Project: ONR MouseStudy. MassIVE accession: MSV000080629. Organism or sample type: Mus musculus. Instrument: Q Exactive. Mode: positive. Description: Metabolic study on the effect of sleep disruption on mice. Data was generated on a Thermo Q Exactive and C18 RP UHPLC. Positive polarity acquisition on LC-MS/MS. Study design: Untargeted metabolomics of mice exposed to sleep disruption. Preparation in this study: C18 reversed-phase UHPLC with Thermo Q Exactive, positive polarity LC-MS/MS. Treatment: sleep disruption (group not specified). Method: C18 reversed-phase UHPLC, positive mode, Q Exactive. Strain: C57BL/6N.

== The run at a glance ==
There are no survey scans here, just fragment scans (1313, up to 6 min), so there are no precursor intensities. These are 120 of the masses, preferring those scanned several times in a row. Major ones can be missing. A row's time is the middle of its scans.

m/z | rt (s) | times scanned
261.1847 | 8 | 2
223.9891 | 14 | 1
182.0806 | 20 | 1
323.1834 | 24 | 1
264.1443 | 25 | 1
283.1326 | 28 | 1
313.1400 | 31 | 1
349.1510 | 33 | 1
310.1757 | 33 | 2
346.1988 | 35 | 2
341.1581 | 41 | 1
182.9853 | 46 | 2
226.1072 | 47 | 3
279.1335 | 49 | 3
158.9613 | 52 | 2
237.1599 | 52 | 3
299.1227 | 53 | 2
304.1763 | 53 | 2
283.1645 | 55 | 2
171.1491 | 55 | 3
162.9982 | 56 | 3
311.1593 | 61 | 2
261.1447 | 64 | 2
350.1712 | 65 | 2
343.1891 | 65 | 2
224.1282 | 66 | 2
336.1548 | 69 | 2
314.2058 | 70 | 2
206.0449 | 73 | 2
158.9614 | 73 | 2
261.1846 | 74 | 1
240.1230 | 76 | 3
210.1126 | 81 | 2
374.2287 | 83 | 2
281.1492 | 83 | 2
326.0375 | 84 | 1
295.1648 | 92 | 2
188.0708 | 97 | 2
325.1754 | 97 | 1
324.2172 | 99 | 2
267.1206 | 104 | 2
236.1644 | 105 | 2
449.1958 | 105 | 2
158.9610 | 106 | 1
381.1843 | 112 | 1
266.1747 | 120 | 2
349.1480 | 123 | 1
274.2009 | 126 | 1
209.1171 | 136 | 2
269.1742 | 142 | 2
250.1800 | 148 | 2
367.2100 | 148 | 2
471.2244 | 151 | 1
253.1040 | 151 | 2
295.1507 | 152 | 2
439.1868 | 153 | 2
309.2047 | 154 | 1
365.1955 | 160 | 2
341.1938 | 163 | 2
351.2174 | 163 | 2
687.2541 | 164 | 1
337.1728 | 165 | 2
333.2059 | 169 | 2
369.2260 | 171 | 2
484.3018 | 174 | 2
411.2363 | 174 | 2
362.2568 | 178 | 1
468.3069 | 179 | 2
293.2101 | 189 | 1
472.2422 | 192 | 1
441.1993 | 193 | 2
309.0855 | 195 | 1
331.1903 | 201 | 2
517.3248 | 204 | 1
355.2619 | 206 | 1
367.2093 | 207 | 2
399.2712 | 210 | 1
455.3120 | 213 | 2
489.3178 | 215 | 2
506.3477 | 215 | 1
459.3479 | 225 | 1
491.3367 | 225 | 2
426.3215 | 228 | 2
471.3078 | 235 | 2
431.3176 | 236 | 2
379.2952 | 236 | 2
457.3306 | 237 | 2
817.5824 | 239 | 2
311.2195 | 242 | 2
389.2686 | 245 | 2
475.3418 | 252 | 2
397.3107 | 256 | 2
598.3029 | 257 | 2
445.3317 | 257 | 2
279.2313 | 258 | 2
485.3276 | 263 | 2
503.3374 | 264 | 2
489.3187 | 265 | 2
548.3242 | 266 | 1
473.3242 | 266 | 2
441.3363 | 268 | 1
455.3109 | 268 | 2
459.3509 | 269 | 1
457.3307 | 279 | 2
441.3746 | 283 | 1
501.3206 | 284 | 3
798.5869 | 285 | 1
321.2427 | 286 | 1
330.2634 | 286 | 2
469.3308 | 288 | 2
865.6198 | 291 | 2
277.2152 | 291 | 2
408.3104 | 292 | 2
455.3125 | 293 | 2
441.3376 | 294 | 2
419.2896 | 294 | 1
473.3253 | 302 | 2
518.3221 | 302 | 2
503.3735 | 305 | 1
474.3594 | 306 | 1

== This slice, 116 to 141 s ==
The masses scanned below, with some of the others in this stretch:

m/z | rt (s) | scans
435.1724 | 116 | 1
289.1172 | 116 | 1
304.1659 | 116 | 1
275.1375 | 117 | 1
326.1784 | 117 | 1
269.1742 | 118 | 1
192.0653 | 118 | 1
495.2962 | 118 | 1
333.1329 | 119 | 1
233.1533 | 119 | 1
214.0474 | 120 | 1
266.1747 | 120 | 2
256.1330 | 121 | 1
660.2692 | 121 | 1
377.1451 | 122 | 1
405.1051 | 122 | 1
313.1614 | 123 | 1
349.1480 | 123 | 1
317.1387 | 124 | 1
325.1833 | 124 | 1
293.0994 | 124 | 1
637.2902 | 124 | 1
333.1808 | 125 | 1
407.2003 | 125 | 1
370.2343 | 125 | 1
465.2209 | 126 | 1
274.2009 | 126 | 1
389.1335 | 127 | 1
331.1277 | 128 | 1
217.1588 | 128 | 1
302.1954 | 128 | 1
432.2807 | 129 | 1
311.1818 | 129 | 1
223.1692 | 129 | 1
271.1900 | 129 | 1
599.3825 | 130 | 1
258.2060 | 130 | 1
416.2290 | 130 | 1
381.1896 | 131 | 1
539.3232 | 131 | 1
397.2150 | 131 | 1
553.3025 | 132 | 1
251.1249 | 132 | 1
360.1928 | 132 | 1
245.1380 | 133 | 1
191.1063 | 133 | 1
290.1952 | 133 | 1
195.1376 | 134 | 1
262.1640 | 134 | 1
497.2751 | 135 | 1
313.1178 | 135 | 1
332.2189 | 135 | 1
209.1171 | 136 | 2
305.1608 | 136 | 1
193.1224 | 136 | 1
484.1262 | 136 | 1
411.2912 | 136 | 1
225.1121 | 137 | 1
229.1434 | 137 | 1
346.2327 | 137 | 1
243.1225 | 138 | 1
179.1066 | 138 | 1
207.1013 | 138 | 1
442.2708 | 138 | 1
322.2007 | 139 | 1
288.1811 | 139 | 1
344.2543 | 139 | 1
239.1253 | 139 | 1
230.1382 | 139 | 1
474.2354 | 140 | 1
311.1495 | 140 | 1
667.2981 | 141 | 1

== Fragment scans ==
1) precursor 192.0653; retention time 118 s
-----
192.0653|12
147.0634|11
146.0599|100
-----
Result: Tentatively 5-hydroxyindole-3-acetic acid, O=C(O)Cc1c[nH]c2ccc(O)cc12 (C10H9NO3, [M+H]+).
Structure candidates for C10H9NO3 [M+H]+, most likely first: 5-hydroxyindole-3-acetic acid, O=C(O)Cc1c[nH]c2ccc(O)cc12 52%; (2-oxo-2,3-dihydro-1H-indol-3-yl)acetic acid, O=C(O)CC1C(O)=Nc2ccccc21 4%; none of these 44%
Peak assignments: m/z 192.0653 C10H10NO3+ precursor; m/z 146.0599 C9H8NO+ loss of CH2O2

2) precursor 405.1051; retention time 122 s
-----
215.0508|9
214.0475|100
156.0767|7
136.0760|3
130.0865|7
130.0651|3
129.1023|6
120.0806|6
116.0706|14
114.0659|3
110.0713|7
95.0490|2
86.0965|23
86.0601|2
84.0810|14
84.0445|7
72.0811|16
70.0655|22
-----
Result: Comes out with scan 1, and together they fit one molecule, C10H9NO3, as [M+H]+ there and [2M+Na]+ here. That would make the ion C20H18N2NaO6+.
Peak assignments: m/z 214.0475 C10H9NNaO3+; m/z 130.0865 C6H12NO2+; m/z 120.0806 C8H10N+; m/z 116.0706 C5H10NO2+; m/z 84.0810 C5H10N+; m/z 84.0445 C4H6NO+; m/z 72.0811 C4H10N+; m/z 70.0655 C4H8N+

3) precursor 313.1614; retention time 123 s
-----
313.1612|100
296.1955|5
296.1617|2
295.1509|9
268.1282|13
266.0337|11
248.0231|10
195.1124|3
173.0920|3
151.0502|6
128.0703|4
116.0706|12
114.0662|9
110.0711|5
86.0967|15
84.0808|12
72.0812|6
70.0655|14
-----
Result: Losses from the precursor: H2O to 295.1509. Ranked ion formulas (unconfirmed): C12H21N6O4+ 0.82. Top candidate: [M+H]+ of C12H20N6O4. If C12H21N6O4+: assigned product ions: 295.1509 C12H19N6O3+, 195.1124 C10H15N2O2+, 173.0920 C7H13N2O3+, 151.0502 C7H7N2O2+, 128.0703 C6H10NO2+, 116.0706 C5H10NO2+, 114.0662 C4H8N3O+, 110.0711 C5H8N3+, 86.0967 C5H12N+, 84.0808 C5H10N+, 72.0812 C4H10N+, 70.0655 C4H8N+. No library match.

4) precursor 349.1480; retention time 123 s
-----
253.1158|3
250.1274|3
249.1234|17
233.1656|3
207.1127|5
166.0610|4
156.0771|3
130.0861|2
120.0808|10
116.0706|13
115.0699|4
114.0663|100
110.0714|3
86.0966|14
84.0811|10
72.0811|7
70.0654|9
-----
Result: Fragments with one fitting formula: 120.0808 C8H10N+, 116.0706 C5H10NO2+, 86.0966 C5H12N+, 84.0811 C5H10N+, 72.0811 C4H10N+, 70.0654 C4H8N+. No confident formula. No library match.

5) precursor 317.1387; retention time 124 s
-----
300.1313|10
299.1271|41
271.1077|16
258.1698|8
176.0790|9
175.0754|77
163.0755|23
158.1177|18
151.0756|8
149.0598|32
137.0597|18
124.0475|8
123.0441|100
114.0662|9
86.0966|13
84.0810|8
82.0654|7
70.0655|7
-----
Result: Fragments with one fitting formula: 86.0966 C5H12N+, 84.0810 C5H10N+, 82.0654 C5H8N+, 70.0655 C4H8N+. Ranked ion formulas (unconfirmed): C12H22N4O4P+ 0.09. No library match.

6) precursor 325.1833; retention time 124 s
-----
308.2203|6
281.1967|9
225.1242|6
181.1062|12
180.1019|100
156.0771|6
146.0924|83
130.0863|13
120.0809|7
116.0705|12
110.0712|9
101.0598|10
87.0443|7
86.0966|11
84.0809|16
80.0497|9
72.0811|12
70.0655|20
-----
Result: Fragments with one fitting formula: 120.0809 C8H10N+, 116.0705 C5H10NO2+, 101.0598 C5H9O2+, 87.0443 C4H7O2+, 86.0966 C5H12N+, 84.0809 C5H10N+, 80.0497 C5H6N+, 72.0811 C4H10N+, 70.0655 C4H8N+. No confident formula. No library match.

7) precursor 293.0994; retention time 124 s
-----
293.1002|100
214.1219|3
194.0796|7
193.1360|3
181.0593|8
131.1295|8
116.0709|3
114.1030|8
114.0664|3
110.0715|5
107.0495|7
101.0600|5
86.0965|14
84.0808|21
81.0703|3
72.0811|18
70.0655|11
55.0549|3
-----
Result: Fragments with one fitting formula: 131.1295 C5H15N4+, 116.0709 C5H10NO2+, 107.0495 C7H7O+, 101.0600 C5H9O2+, 86.0965 C5H12N+, 84.0808 C5H10N+, 81.0703 C6H9+, 72.0811 C4H10N+, 70.0655 C4H8N+, 55.0549 C4H7+. Ranked ion formulas (unconfirmed): C11H13N6O4+ 0.34. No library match.

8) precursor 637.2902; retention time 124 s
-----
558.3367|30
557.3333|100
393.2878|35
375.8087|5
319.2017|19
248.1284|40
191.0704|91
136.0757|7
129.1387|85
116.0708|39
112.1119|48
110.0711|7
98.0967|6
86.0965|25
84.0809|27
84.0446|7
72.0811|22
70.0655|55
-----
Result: Losses from the precursor: SO3 to 557.3333. Fragments with one fitting formula: 129.1387 C7H17N2+, 116.0708 C5H10NO2+, 112.1119 C7H14N+, 110.0711 C5H8N3+, 98.0967 C6H12N+, 86.0965 C5H12N+, 84.0809 C5H10N+, 84.0446 C4H6NO+, 72.0811 C4H10N+, 70.0655 C4H8N+. No confident formula. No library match.

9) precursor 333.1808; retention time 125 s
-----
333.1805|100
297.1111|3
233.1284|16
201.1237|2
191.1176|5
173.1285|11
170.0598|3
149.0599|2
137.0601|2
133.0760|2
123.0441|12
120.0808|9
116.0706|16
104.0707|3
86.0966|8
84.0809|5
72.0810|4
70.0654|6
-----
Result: Ion formula probably C18H25N2O4+.
Peak assignments: m/z 333.1805 C18H25N2O4+ precursor; m/z 233.1284 C13H17N2O2+; m/z 201.1237 C9H17N2O3+; m/z 191.1176 C11H15N2O+; m/z 173.1285 C8H17N2O2+; m/z 170.0598 C11H8NO+; m/z 149.0599 C9H9O2+; m/z 137.0601 C8H9O2+; m/z 133.0760 C8H9N2+; m/z 123.0441 C7H7O2+; m/z 120.0808 C8H10N+; m/z 116.0706 C5H10NO2+; m/z 104.0707 C4H10NO2+; m/z 86.0966 C5H12N+; m/z 84.0809 C5H10N+; m/z 72.0810 C4H10N+; m/z 70.0654 C4H8N+

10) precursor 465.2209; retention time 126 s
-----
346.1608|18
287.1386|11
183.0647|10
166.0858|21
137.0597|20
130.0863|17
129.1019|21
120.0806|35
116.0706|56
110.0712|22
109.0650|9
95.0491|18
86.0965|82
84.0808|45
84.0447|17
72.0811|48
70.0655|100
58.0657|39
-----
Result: Fragments with one fitting formula: 120.0806 C8H10N+, 116.0706 C5H10NO2+, 109.0650 C7H9O+, 86.0965 C5H12N+, 84.0808 C5H10N+, 84.0447 C4H6NO+, 72.0811 C4H10N+, 70.0655 C4H8N+, 58.0657 C3H8N+. No confident formula. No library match.

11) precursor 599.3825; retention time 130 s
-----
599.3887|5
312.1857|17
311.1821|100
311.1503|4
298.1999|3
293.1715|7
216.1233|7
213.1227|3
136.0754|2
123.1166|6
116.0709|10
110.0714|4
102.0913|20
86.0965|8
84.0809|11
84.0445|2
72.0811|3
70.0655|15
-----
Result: Fragments with one fitting formula: 123.1166 C9H15+, 116.0709 C5H10NO2+, 86.0965 C5H12N+, 84.0809 C5H10N+, 70.0655 C4H8N+. No confident formula. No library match.

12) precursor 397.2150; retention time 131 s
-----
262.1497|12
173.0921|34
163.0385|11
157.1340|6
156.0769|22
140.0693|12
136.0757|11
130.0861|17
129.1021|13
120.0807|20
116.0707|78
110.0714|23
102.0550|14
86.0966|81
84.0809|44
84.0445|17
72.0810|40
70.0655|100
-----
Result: Fragments with one fitting formula: 173.0921 C7H13N2O3+, 157.1340 C8H17N2O+, 120.0807 C8H10N+, 116.0707 C5H10NO2+, 102.0550 C4H8NO2+, 86.0966 C5H12N+, 84.0809 C5H10N+, 84.0445 C4H6NO+, 72.0810 C4H10N+, 70.0655 C4H8N+. No confident formula. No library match.

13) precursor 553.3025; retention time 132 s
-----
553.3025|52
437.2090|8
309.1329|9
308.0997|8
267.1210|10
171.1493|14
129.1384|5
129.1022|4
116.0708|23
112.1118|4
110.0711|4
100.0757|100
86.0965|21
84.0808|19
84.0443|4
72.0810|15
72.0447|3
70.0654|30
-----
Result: Fragments with one fitting formula: 116.0708 C5H10NO2+, 86.0965 C5H12N+, 84.0808 C5H10N+, 72.0810 C4H10N+, 70.0654 C4H8N+. No confident formula. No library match.

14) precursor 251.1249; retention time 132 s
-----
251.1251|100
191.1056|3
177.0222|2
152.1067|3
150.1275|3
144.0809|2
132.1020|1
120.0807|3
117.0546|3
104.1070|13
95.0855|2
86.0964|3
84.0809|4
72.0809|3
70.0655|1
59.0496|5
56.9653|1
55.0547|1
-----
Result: Fragments with one fitting formula: 144.0809 C10H10N+, 120.0807 C8H10N+, 117.0546 C5H9O3+, 104.1070 C5H14NO+, 95.0855 C7H11+, 86.0964 C5H12N+, 84.0809 C5H10N+, 72.0809 C4H10N+, 70.0655 C4H8N+, 59.0496 C3H7O+, 55.0547 C4H7+. No confident formula. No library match.

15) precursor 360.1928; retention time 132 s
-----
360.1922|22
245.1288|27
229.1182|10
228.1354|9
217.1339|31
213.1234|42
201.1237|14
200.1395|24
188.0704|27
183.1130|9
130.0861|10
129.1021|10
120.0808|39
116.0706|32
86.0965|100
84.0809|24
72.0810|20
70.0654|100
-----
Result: Tentatively Phe-Pro-Pro, NC(Cc1ccccc1)C(=O)N1CCCC1C(=O)N1CCCC1C(=O)O or a related isomer (C19H25N3O4, [M+H]+). Likely class: Polypeptides.
Peak assignments: m/z 360.1922 C19H26N3O4+ precursor; m/z 245.1288 C14H17N2O2+; m/z 229.1182 C10H17N2O4+; m/z 217.1339 C13H17N2O+; m/z 213.1234 C10H17N2O3+; m/z 201.1237 C9H17N2O3+; m/z 200.1395 C9H18N3O2+; m/z 188.0704 C11H10NO2+; m/z 183.1130 C9H15N2O2+; m/z 130.0861 C6H12NO2+; m/z 129.1021 C6H13N2O+; m/z 120.0808 C8H10N+; m/z 116.0706 C5H10NO2+; m/z 86.0965 C5H12N+; m/z 84.0809 C5H10N+; m/z 72.0810 C4H10N+; m/z 70.0654 C4H8N+

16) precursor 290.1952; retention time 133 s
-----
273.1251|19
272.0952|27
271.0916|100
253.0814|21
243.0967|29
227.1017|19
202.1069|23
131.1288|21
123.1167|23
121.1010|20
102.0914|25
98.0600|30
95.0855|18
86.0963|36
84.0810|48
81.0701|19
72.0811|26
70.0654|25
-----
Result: Ion formula probably C14H28NO5+. Another ion of the same compound would help confirm this.
Peak assignments: m/z 202.1069 C9H16NO4+ loss of C5H12O; m/z 123.1167 C9H15+; m/z 102.0914 C5H12NO+; m/z 98.0600 C5H8NO+; m/z 95.0855 C7H11+; m/z 86.0963 C5H12N+; m/z 84.0810 C5H10N+; m/z 81.0701 C6H9+; m/z 72.0811 C4H10N+; m/z 70.0654 C4H8N+

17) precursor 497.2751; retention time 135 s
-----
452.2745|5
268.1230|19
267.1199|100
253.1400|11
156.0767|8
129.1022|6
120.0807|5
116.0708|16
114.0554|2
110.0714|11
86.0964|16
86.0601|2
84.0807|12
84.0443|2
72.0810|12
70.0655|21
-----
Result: Fragments with one fitting formula: 156.0767 C6H10N3O2+, 120.0807 C8H10N+, 116.0708 C5H10NO2+, 86.0964 C5H12N+, 84.0807 C5H10N+, 72.0810 C4H10N+, 70.0655 C4H8N+. No confident formula. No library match.

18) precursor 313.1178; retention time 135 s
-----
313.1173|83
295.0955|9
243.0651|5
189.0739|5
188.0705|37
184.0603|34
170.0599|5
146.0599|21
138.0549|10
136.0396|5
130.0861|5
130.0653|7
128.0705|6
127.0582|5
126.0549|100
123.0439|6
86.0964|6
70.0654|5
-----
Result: Tentatively Calipyridone C, Cc1cc(O)cc(=O)n1C(Cc1c[nH]c2ccccc12)C(=O)O (C17H16N2O4, [M+H]+).
Structure candidates for C17H16N2O4 [M+H]+, most likely first: Calipyridone C, Cc1cc(O)cc(=O)n1C(Cc1c[nH]c2ccccc12)C(=O)O 51%; 2-(2,6-dihydroxyanilino)-3-(1H-indol-3-yl)propanoic acid, O=C(O)C(Cc1c[nH]c2ccccc12)Nc1c(O)cccc1O 3%; none of these 46%
Peak assignments: m/z 313.1173 C17H17N2O4+ precursor; m/z 243.0651 C14H11O4+ loss of C3H6N2; m/z 188.0705 C11H10NO2+; m/z 184.0603 C8H10NO4+; m/z 170.0599 C11H8NO+; m/z 146.0599 C9H8NO+; m/z 138.0549 C7H8NO2+; m/z 136.0396 C7H6NO2+; m/z 130.0653 C9H8N+; m/z 128.0705 C6H10NO2+; m/z 126.0549 C6H8NO2+; m/z 123.0439 C7H7O2+; m/z 70.0654 C4H8N+

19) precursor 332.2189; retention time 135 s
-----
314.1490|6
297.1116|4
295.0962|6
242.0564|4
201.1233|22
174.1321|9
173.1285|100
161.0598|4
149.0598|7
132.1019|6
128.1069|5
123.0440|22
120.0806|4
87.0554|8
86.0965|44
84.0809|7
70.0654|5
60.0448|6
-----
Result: Ion C15H30N3O5+, likely [M+H]+ of C15H29N3O5; structure open. Likely class: Carboxylic acids and derivatives.
Structure candidates for C15H29N3O5 [M+H]+, most likely first: Ser-Ile-Ile, CCC(C)C(NC(=O)C(NC(=O)C(N)CO)C(C)CC)C(=O)O 16%; Ser-Ile-Leu, CCC(C)C(NC(=O)C(N)CO)C(=O)NC(CC(C)C)C(=O)O 10%; Ser-Leu-Leu, CC(C)CC(NC(=O)C(CC(C)C)NC(=O)C(N)CO)C(=O)O 4%; Ser-Leu-Ile, CCC(C)C(NC(=O)C(CC(C)C)NC(=O)C(N)CO)C(=O)O 4%; none of these 66%
Peak assignments: m/z 201.1233 C9H17N2O3+; m/z 173.1285 C8H17N2O2+; m/z 149.0598 C9H9O2+; m/z 132.1019 C6H14NO2+; m/z 128.1069 C7H14NO+; m/z 123.0440 C7H7O2+; m/z 87.0554 C3H7N2O+; m/z 86.0965 C5H12N+; m/z 84.0809 C5H10N+; m/z 70.0654 C4H8N+; m/z 60.0448 C2H6NO+

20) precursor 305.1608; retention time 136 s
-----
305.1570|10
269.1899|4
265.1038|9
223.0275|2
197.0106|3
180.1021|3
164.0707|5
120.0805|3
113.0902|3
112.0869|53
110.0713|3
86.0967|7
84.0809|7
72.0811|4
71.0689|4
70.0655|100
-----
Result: Ion formula probably C15H21N4O3+.
Structure candidates for C15H20N4O3 [M+H]+, most likely first: COc1cc(C=CC(=O)NC2CCCN2C(=N)N)ccc1O (in silico) 13%; none of these 87%
Peak assignments: m/z 164.0707 C9H10NO2+; m/z 112.0869 C5H10N3+; m/z 86.0967 C5H12N+; m/z 84.0809 C5H10N+; m/z 70.0655 C4H8N+

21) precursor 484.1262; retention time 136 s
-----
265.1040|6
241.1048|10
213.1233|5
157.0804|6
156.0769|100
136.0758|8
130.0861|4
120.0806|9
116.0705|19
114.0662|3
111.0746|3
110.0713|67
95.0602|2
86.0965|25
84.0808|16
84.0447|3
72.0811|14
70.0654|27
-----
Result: Fragments with one fitting formula: 120.0806 C8H10N+, 116.0705 C5H10NO2+, 86.0965 C5H12N+, 84.0808 C5H10N+, 72.0811 C4H10N+, 70.0654 C4H8N+. No confident formula. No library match.

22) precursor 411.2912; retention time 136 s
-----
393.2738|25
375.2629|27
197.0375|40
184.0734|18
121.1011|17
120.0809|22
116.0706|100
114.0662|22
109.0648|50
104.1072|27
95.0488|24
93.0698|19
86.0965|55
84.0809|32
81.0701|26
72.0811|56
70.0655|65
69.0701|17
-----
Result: Fragments with one fitting formula: 120.0809 C8H10N+, 116.0706 C5H10NO2+, 104.1072 C5H14NO+, 93.0698 C7H9+, 86.0965 C5H12N+, 84.0809 C5H10N+, 81.0701 C6H9+, 72.0811 C4H10N+, 70.0655 C4H8N+, 69.0701 C5H9+. No confident formula. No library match.

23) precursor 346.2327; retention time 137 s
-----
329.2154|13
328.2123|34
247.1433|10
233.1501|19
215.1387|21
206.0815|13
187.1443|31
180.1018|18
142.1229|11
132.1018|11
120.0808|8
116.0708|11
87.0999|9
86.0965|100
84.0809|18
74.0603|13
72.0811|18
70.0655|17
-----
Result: Tentatively Thr-Leu-Ile, CCC(C)C(NC(=O)C(CC(C)C)NC(=O)C(N)C(C)O)C(=O)O or a related isomer (C16H31N3O5, [M+H]+). This scan alone may not settle the call.
Peak assignments: m/z 247.1433 C14H19N2O2+; m/z 233.1501 C10H21N2O4+; m/z 215.1387 C10H19N2O3+; m/z 187.1443 C9H19N2O2+; m/z 180.1018 C10H14NO2+; m/z 142.1229 C8H16NO+; m/z 132.1018 C6H14NO2+; m/z 120.0808 C8H10N+; m/z 116.0708 C5H10NO2+; m/z 86.0965 C5H12N+; m/z 84.0809 C5H10N+; m/z 74.0603 C3H8NO+; m/z 72.0811 C4H10N+; m/z 70.0655 C4H8N+

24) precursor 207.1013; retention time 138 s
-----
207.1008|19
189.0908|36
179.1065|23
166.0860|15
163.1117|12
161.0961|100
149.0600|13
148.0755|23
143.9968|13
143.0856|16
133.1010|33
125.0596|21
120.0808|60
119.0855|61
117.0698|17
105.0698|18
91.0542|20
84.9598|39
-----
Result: Losses from the precursor: H2O to 189.0908, CO to 179.1065, CH2O2 to 161.0961, CH2O2 + H2O to 143.0856. Fragments with one fitting formula: 143.0856 C11H11+, 119.0855 C9H11+, 117.0698 C9H9+, 105.0698 C8H9+, 91.0542 C7H7+. No confident formula. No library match.

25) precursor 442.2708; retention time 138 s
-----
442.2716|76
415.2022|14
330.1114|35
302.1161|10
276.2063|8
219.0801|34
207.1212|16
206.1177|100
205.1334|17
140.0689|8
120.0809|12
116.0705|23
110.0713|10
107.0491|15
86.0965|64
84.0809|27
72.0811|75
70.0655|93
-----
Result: Ion C25H36N3O4+, likely [M+H]+ of C25H35N3O4; structure open. Likely class: Phenols.
Structure candidates for C25H35N3O4 [M+H]+, most likely first: NCCCCN(CCCNC(=O)CCc1ccc(O)cc1)C(=O)CCc1ccc(O)cc1 (in silico) 9%; O=C(CCc1ccc(O)cc1)NCCCCNCCCNC(=O)CCc1ccc(O)cc1 (in silico) 5%; none of these 86%
Peak assignments: m/z 442.2716 C25H36N3O4+ precursor; m/z 276.2063 C16H26N3O+; m/z 219.0801 C16H11O+; m/z 206.1177 C12H16NO2+; m/z 205.1334 C12H17N2O+; m/z 120.0809 C8H10N+; m/z 116.0705 C5H10NO2+; m/z 110.0713 C5H8N3+; m/z 107.0491 C7H7O+; m/z 86.0965 C5H12N+; m/z 84.0809 C5H10N+; m/z 72.0811 C4H10N+; m/z 70.0655 C4H8N+

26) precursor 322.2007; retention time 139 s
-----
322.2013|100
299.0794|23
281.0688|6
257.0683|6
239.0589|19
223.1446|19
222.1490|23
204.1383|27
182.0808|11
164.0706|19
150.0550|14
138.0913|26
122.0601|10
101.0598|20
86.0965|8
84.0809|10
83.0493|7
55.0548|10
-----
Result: Ion formula probably C18H28NO4+.
Peak assignments: m/z 322.2013 C18H28NO4+ precursor; m/z 222.1490 C13H20NO2+; m/z 204.1383 C13H18NO+; m/z 182.0808 C9H12NO3+; m/z 164.0706 C9H10NO2+; m/z 150.0550 C8H8NO2+; m/z 138.0913 C8H12NO+; m/z 122.0601 C7H8NO+; m/z 101.0598 C5H9O2+; m/z 86.0965 C5H12N+; m/z 84.0809 C5H10N+; m/z 83.0493 C5H7O+; m/z 55.0548 C4H7+

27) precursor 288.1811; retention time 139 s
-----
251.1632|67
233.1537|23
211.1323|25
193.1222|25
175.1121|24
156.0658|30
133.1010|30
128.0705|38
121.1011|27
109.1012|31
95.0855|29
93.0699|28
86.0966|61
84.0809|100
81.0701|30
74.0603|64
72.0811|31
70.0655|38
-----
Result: Ion formula probably C14H26NO5+.
Peak assignments: m/z 211.1323 C12H19O3+ loss of C2H7NO2; m/z 193.1222 C12H17O2+; m/z 175.1121 C12H15O+; m/z 156.0658 C7H10NO3+; m/z 109.1012 C8H13+; m/z 95.0855 C7H11+; m/z 93.0699 C7H9+; m/z 81.0701 C6H9+

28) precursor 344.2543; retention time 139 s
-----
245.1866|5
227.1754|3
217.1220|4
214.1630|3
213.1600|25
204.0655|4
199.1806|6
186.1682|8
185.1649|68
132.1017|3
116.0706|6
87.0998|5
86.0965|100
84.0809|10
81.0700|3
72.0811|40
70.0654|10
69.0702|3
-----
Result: Ion C17H34N3O4+, likely [M+H]+ of C17H33N3O4; structure open. Likely class: Polypeptides.
Structure candidates for C17H33N3O4 [M+H]+, most likely first: Val-Ile-Ile, CCC(C)C(NC(=O)C(NC(=O)C(N)C(C)C)C(C)CC)C(=O)O 6%; Val-Ile-Leu, CCC(C)C(NC(=O)C(N)C(C)C)C(=O)NC(CC(C)C)C(=O)O 4%; Val-Leu-Ile, CCC(C)C(NC(=O)C(CC(C)C)NC(=O)C(N)C(C)C)C(=O)O 3%; none of these 87%
Peak assignments: m/z 245.1866 C12H25N2O3+ loss of C5H9NO; m/z 213.1600 C11H21N2O2+; m/z 199.1806 C11H23N2O+; m/z 185.1649 C10H21N2O+; m/z 116.0706 C5H10NO2+; m/z 86.0965 C5H12N+; m/z 84.0809 C5H10N+; m/z 72.0811 C4H10N+; m/z 70.0654 C4H8N+

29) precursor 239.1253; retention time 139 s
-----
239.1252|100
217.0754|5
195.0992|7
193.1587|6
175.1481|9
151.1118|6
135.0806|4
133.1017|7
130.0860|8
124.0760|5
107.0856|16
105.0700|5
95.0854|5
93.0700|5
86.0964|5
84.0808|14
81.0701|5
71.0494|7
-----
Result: Fragments with one fitting formula: 95.0854 C7H11+, 86.0964 C5H12N+, 84.0808 C5H10N+, 81.0701 C6H9+, 71.0494 C4H7O+. No confident formula. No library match.

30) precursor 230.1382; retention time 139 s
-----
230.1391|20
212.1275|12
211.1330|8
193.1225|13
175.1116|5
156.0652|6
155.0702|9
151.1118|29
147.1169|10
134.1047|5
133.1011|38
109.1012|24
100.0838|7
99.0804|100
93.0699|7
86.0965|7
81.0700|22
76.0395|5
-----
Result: Ion formula C11H20NO4+; adduct and structure open.
Peak assignments: m/z 230.1391 C11H20NO4+ precursor; m/z 212.1275 C11H18NO3+ loss of H2O; m/z 156.0652 C7H10NO3+ loss of C4H10O; m/z 155.0702 C8H11O3+ loss of C3H9NO; m/z 151.1118 C10H15O+ loss of CH5NO3; m/z 109.1012 C8H13+; m/z 99.0804 C6H11O+; m/z 93.0699 C7H9+; m/z 86.0965 C5H12N+; m/z 81.0700 C6H9+; m/z 76.0395 C2H6NO2+

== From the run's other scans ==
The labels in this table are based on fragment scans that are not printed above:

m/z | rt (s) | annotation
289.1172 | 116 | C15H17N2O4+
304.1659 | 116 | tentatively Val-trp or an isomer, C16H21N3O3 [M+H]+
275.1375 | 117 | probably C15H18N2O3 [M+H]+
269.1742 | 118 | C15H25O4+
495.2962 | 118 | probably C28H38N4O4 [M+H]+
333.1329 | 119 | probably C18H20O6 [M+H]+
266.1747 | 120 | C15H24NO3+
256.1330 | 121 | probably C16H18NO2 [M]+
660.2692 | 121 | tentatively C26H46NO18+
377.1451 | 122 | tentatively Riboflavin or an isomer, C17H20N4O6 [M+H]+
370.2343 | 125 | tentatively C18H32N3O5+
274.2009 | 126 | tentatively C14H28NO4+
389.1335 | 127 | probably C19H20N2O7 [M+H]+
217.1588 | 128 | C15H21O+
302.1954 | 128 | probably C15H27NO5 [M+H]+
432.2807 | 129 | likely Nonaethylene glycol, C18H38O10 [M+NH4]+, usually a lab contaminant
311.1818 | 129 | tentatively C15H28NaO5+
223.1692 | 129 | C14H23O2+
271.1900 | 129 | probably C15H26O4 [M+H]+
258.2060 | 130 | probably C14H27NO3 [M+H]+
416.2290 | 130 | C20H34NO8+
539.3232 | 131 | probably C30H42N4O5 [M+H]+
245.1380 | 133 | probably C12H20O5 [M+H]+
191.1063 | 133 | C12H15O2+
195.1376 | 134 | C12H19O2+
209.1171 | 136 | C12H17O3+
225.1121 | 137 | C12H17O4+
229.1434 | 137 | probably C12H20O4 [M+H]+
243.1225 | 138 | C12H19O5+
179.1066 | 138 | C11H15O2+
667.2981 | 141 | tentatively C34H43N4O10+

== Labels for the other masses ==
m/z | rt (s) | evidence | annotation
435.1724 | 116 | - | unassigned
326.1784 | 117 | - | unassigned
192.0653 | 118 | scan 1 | tentatively 5-hydroxyindole-3-acetic acid, C10H9NO3 [M+H]+
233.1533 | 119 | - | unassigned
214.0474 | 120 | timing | probably [M+Na]+ of the molecule that gives 192.0653 (tentatively 5-hydroxyindole-3-acetic acid)
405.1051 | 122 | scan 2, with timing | probably [2M+Na]+ of the molecule that gives 192.0653 (tentatively 5-hydroxyindole-3-acetic acid)
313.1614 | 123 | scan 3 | unassigned
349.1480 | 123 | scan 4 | unassigned
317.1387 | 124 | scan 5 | unassigned
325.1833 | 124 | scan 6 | unassigned
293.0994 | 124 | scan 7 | unassigned
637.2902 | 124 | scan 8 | unassigned
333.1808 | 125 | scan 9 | tentatively C18H25N2O4+
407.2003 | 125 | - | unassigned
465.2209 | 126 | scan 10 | unassigned
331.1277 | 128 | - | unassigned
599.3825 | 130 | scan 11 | unassigned
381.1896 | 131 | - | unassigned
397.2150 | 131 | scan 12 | unassigned
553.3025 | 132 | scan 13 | unassigned
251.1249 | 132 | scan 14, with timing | probably [M+Na]+ of the molecule that gives 229.1434 (C12H20O4)
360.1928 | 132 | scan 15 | tentatively Phe-Pro-Pro or an isomer, C19H25N3O4 [M+H]+
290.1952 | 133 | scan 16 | tentatively C14H28NO5+
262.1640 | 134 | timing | probably [M+NH4]+ of the molecule that gives 245.1380 (C12H20O5)
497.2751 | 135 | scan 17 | unassigned
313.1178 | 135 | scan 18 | tentatively Calipyridone C, C17H16N2O4 [M+H]+
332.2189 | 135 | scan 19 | probably C15H29N3O5 [M+H]+
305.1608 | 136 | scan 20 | tentatively C15H21N4O3+
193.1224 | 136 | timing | probably [M+H-2H2O]+ of the molecule that gives 229.1434 (C12H20O4)
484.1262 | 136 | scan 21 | unassigned
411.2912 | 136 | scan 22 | unassigned
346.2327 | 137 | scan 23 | tentatively Thr-Leu-Ile or an isomer, C16H31N3O5 [M+H]+
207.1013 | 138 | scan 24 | unassigned
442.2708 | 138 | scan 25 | probably C25H35N3O4 [M+H]+
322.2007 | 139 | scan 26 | tentatively C18H28NO4+
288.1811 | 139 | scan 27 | tentatively C14H26NO5+
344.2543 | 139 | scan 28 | probably C17H33N3O4 [M+H]+
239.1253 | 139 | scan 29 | unassigned
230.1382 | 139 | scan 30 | C11H20NO4+
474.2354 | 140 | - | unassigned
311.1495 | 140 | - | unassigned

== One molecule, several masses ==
- At 118 s, 3 masses probably come from one molecule, tentatively 5-hydroxyindole-3-acetic acid (C10H9NO3): 192.0653 [M+H]+, 214.0474 [M+Na]+ and 405.1051 [2M+Na]+.
- At 133 s, 2 masses probably come from one molecule, C12H20O5: 245.1380 [M+H]+ and 262.1640 [M+NH4]+.
- At 137 s, 3 masses probably come from one molecule, C12H20O4: 229.1434 [M+H]+, 251.1249 [M+Na]+ and 193.1224 [M+H-2H2O]+.